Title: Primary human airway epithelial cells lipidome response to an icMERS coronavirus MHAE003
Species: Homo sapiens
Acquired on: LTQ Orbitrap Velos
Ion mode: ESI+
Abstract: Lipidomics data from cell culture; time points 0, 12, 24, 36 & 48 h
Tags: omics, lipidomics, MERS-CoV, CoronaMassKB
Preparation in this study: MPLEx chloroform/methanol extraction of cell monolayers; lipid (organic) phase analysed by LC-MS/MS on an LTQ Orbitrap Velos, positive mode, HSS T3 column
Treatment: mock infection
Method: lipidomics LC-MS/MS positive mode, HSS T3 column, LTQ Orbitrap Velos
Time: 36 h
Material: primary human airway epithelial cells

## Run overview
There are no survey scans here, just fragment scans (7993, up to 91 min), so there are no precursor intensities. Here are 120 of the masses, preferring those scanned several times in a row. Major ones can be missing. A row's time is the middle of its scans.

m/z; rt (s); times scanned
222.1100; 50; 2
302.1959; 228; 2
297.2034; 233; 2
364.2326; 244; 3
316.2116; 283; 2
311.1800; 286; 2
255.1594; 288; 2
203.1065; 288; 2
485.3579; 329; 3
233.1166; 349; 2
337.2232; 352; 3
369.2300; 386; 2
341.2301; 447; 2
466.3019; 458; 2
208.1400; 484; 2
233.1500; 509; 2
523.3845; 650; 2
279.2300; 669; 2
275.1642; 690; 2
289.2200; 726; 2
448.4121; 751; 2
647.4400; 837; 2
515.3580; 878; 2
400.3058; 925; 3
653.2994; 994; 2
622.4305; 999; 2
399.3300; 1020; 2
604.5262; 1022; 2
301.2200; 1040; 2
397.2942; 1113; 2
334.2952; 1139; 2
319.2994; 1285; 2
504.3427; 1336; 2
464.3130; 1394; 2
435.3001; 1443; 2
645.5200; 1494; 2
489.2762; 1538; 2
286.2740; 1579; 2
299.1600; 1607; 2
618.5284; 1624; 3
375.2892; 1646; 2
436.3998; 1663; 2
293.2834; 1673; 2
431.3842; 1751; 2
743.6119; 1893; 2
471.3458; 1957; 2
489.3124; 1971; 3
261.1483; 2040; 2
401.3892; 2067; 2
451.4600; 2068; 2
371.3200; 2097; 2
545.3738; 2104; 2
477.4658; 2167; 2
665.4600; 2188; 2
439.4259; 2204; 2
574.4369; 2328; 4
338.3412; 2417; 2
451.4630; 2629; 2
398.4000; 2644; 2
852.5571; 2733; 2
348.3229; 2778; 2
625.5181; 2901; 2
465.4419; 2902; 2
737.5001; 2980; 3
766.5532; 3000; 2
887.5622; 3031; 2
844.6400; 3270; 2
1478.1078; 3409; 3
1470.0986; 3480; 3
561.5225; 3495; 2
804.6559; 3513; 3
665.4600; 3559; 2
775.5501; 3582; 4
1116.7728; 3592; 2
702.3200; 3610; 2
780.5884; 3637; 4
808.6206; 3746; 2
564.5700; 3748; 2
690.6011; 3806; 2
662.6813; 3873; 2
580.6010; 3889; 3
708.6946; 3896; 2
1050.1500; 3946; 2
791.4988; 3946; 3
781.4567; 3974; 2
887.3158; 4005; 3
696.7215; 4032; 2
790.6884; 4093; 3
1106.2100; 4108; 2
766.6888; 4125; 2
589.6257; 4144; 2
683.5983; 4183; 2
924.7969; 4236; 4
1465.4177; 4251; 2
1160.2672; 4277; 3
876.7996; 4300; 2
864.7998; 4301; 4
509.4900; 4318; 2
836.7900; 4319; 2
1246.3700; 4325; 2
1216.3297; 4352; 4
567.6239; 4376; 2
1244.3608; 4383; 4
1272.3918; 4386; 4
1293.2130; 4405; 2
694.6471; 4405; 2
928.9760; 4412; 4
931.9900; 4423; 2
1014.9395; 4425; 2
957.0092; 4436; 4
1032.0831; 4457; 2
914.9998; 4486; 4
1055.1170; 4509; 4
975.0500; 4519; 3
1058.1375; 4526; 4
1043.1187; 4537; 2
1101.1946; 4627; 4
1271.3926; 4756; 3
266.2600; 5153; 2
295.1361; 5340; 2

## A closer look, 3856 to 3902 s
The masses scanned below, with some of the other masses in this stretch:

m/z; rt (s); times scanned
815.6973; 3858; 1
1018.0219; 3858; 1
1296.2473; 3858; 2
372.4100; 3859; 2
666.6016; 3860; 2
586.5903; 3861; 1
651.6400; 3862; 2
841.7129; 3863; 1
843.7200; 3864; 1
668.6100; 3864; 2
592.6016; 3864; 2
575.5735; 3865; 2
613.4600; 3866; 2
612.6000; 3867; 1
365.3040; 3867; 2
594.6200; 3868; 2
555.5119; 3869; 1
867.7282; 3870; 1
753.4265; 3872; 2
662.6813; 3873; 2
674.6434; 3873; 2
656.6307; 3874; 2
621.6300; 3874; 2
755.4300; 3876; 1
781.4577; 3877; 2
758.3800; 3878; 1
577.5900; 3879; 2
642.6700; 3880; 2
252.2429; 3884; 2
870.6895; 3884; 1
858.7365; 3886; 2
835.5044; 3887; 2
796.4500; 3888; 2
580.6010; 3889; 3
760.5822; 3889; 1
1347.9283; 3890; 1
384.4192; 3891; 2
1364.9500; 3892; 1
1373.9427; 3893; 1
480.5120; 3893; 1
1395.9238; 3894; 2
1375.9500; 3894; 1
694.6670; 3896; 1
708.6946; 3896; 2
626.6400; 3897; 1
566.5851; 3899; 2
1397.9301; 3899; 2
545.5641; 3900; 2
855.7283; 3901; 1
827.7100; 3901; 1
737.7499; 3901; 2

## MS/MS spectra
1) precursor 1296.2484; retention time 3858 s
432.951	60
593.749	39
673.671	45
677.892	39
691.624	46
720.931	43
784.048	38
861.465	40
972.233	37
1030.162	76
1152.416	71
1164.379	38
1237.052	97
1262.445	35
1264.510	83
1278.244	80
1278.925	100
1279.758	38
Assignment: Ion formula probably C84H163N2O6+. This ion alone may not settle the call. Much of the strong signal is not assigned to this ion.

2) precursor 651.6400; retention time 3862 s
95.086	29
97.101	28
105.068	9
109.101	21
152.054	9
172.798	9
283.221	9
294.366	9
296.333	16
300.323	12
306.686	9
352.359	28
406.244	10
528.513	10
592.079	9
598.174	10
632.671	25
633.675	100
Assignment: By mass alone: 109.101 C8H13+, 97.101 C7H13+, 95.086 C7H11+.

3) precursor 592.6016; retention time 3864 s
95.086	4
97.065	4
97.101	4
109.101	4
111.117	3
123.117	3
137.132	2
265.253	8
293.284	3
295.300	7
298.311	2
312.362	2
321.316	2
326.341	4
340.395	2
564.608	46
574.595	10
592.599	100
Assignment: C39H78NO2+; most likely C39H77NO2 as [M+H]+. No structure assigned.
Peak assignments: 95.086 C7H11+; 97.065 C6H9O+; 97.101 C7H13+; 109.101 C8H13+; 111.117 C8H15+; 123.117 C9H15+; 137.132 C10H17+; 265.253 C18H33O+; 293.284 C20H37O+; 295.300 C20H39O+; 298.311 C19H40NO+; 312.362 C21H46N+; 321.316 C22H41O+; 326.341 C21H44NO+; 340.395 C23H50N+; 564.608 C38H78NO+; 574.595 C39H76NO+; 592.599 C39H78NO2+ precursor

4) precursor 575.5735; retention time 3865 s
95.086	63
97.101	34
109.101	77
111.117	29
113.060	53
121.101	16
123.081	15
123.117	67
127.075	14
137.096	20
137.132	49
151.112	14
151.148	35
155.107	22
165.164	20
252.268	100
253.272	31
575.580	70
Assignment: Ion formula probably C39H75O2+.
Peak assignments: 95.086 C7H11+; 97.101 C7H13+; 109.101 C8H13+; 111.117 C8H15+; 113.060 C6H9O2+; 121.101 C9H13+; 123.081 C8H11O+; 123.117 C9H15+; 127.075 C7H11O2+; 137.096 C9H13O+; 137.132 C10H17+; 151.112 C10H15O+; 151.148 C11H19+; 155.107 C9H15O2+; 165.164 C12H21+; 575.580 C39H75O2+ precursor

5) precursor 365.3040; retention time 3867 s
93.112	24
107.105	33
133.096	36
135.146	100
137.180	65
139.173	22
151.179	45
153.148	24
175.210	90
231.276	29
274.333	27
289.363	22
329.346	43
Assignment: The ion is C23H41O3+. A better scan would help confirm this. Much of the strong signal is not assigned to this ion.

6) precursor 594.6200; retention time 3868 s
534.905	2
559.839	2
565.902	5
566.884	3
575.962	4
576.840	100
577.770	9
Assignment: Likely inorganic or metal-containing ion. A better scan would help confirm this.

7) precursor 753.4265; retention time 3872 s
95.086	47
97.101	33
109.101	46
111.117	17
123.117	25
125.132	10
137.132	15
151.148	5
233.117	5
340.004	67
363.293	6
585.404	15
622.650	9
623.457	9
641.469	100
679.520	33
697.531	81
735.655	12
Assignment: By mass alone: 151.148 C11H19+, 137.132 C10H17+, 125.132 C9H17+, 123.117 C9H15+, 111.117 C8H15+, 109.101 C8H13+, 97.101 C7H13+, 95.086 C7H11+.

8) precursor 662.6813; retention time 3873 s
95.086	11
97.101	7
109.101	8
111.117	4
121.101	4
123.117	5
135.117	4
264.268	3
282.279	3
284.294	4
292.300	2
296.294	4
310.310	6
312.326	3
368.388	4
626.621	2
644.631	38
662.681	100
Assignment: Likely inorganic or metal-containing ion. A better scan would help confirm this.

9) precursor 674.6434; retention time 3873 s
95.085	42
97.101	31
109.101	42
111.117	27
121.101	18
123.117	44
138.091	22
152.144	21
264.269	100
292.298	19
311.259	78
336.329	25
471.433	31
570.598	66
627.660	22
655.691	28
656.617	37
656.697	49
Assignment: [M+H]+ of Cer 18:1;O2/26:2, C44H83NO3 (rule-based lipid annotation).
Peak assignments: 95.085 C7H11+; 97.101 C7H13+; 109.101 C8H13+; 111.117 C8H15+; 121.101 C9H13+; 123.117 C9H15+; 138.091 C8H12NO+; 152.144 C10H18N+; 264.269 C18H34N+; 292.298 C20H38N+; 311.259 C19H35O3+; 336.329 C22H42NO+; 570.598 C40H76N+

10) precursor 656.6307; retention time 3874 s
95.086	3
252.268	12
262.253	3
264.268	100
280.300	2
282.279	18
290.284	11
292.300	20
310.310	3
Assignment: Comes out with scan 9, and together they fit one molecule, C44H83NO3, as [M+H]+ there and [M+H-H2O]+ here. The ion is then C44H82NO2+.
Peak assignments: 252.268 C17H34N+; 264.268 C18H34N+; 282.279 C18H36NO+; 290.284 C20H36N+; 292.300 C20H38N+

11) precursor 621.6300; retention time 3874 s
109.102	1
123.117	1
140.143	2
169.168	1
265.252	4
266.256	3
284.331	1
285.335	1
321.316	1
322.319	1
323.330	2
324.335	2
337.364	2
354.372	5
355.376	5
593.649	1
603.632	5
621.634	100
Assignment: Ion formula probably C40H81N2O2+. This ion alone may not settle the call.

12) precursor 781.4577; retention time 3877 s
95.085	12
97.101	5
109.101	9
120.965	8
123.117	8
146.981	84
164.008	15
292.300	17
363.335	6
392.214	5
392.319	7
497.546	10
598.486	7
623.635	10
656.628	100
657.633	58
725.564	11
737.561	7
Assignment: By mass alone: 123.117 C9H15+, 109.101 C8H13+, 97.101 C7H13+, 95.085 C7H11+.

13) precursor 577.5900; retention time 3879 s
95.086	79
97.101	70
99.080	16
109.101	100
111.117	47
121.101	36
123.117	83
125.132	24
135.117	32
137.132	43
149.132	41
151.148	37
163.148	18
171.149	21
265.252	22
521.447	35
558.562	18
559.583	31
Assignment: C39H77O2+; most likely C39H76O2 as [M+H]+. No structure assigned.
Peak assignments: 95.086 C7H11+; 97.101 C7H13+; 99.080 C6H11O+; 109.101 C8H13+; 111.117 C8H15+; 121.101 C9H13+; 123.117 C9H15+; 125.132 C9H17+; 135.117 C10H15+; 137.132 C10H17+; 149.132 C11H17+; 151.148 C11H19+; 163.148 C12H19+; 265.252 C18H33O+; 559.583 C39H75O+

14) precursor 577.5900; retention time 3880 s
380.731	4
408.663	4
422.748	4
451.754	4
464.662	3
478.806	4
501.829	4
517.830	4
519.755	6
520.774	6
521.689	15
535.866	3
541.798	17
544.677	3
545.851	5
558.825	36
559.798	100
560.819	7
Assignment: Ion formula probably C39H77O2+. A better scan would help confirm this.

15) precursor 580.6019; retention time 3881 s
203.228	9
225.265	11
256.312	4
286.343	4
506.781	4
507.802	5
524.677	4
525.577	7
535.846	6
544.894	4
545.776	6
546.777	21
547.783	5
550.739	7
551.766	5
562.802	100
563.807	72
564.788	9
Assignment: The ion is C38H78NO2+. A better scan would help confirm this.

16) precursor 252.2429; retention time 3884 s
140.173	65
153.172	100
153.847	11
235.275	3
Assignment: The ion is C15H30N3+. A better scan would help confirm this. Much of the strong signal is not assigned to this ion.

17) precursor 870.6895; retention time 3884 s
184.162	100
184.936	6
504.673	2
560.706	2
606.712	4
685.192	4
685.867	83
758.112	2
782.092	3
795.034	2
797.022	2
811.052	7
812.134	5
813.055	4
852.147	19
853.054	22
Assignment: Ion formula probably C50H97NO8P+. A better scan would help confirm this. Much of the strong signal is not assigned to this ion.

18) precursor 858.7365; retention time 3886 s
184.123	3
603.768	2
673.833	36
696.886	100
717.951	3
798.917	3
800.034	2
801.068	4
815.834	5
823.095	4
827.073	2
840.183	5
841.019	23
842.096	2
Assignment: Ion formula probably C50H100NO9+. A better scan would help confirm this. Much of the strong signal is not assigned to this ion.

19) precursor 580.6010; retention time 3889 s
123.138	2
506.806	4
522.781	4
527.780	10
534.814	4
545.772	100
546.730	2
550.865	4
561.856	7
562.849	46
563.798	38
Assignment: The ion is C38H78NO2+. A better scan would help confirm this. Much of the strong signal is not assigned to this ion.

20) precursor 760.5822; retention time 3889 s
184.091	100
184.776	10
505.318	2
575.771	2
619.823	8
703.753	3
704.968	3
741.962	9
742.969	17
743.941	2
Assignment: Ion formula probably C42H83NO8P+. A better scan would help confirm this. Much of the strong signal is not assigned to this ion.

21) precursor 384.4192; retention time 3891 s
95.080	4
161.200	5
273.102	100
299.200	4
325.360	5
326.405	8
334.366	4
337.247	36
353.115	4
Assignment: The ion is C25H54NO+. A better scan would help confirm this. Much of the strong signal is not assigned to this ion.

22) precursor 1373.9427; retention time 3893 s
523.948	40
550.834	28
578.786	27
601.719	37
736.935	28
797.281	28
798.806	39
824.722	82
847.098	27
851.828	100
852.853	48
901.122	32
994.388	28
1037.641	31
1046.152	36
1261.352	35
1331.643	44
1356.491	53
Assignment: Ion formula probably C75H139O17P2+. This ion alone may not settle the call. Much of the strong signal is not assigned to this ion.

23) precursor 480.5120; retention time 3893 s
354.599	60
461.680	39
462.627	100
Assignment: Ion formula probably C32H66NO+. A better scan would help confirm this.

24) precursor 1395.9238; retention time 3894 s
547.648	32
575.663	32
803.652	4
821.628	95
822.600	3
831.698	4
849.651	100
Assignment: Ion formula probably C75H138NaO17P2+. A better scan would help confirm this. Much of the strong signal is not assigned to this ion.

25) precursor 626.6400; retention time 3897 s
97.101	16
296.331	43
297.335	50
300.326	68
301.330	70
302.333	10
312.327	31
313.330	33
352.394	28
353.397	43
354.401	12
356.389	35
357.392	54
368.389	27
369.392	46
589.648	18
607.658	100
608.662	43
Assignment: By mass alone: 97.101 C7H13+.

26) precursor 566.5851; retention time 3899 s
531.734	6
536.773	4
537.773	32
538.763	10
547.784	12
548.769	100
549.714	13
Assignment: The ion is C37H76NO2+. A better scan would help confirm this. Much of the strong signal is not assigned to this ion.

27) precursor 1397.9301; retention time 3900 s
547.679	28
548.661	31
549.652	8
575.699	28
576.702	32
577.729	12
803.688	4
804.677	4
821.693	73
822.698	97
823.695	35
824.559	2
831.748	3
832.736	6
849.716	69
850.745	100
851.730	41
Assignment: Ion formula probably C75H138NaO17P2+. The selected precursor is its M+2 isotope peak.

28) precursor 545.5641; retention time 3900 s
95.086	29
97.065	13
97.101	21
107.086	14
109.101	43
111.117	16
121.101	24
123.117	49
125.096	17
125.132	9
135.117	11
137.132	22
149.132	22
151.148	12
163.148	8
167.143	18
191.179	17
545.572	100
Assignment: Candidate ion formulas, none certain: C38H73O+ 0.86. Assuming C38H73O+: fragment formulas: 191.179 C14H23+, 167.143 C11H19O+, 163.148 C12H19+, 151.148 C11H19+, 149.132 C11H17+, 137.132 C10H17+, 135.117 C10H15+, 125.132 C9H17+, 125.096 C8H13O+, 123.117 C9H15+, 121.101 C9H13+, 111.117 C8H15+, 109.101 C8H13+, 107.086 C8H11+, 97.101 C7H13+, 97.065 C6H9O+, 95.086 C7H11+.

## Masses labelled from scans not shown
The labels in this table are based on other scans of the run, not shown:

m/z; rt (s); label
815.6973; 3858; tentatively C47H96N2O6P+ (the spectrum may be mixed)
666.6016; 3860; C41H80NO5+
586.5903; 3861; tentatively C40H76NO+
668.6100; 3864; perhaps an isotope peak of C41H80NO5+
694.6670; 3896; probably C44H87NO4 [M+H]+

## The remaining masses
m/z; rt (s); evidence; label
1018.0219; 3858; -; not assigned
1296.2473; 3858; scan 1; tentatively C84H163N2O6+ (the spectrum may be mixed)
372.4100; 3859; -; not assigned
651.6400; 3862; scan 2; not assigned
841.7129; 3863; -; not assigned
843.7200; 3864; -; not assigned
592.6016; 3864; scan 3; probably C39H77NO2 [M+H]+
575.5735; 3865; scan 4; tentatively C39H75O2+
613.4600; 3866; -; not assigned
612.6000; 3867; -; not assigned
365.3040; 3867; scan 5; probably C23H41O3+ (the spectrum may be mixed)
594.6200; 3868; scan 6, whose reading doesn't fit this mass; not assigned
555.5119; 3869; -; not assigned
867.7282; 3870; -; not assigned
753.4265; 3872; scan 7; not assigned
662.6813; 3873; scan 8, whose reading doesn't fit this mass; not assigned
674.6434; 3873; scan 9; Cer 18:1;O2/26:2, C44H83NO3 [M+H]+
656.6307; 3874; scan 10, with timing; probably [M+H-H2O]+ of the molecule that gives 674.6434 (Cer 18:1;O2/26:2)
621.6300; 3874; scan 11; tentatively C40H81N2O2+
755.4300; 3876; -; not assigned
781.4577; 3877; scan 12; not assigned
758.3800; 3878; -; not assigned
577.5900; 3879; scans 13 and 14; probably C39H76O2 [M+H]+
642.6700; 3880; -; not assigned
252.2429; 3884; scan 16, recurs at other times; probably C15H30N3+ (the spectrum may be mixed) (perhaps background, or a peak's tail)
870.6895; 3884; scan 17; tentatively C50H97NO8P+ (the spectrum may be mixed)
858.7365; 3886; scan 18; tentatively C50H100NO9+ (the spectrum may be mixed)
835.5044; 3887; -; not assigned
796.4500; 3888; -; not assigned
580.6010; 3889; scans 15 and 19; probably C38H78NO2+
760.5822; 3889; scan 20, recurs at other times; tentatively C42H83NO8P+ (the spectrum may be mixed) (perhaps background, or a peak's tail)
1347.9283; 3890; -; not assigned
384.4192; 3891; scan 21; probably C25H54NO+ (the spectrum may be mixed)
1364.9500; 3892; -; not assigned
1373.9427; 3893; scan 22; tentatively C75H139O17P2+ (the spectrum may be mixed)
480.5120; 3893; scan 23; tentatively C32H66NO+
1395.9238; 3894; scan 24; tentatively C75H138NaO17P2+ (the spectrum may be mixed)
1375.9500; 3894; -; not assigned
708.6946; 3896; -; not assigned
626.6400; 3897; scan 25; not assigned
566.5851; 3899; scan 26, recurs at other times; probably C37H76NO2+ (the spectrum may be mixed) (perhaps background, or a peak's tail)
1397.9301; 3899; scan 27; perhaps an isotope peak of C75H138NaO17P2+
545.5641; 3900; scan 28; not assigned
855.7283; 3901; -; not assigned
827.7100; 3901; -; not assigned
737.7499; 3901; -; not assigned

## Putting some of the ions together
- At 3873 s, 2 masses probably come from one molecule, Cer 18:1;O2/26:2 (C44H83NO3): 674.6434 [M+H]+ and 656.6307 [M+H-H2O]+.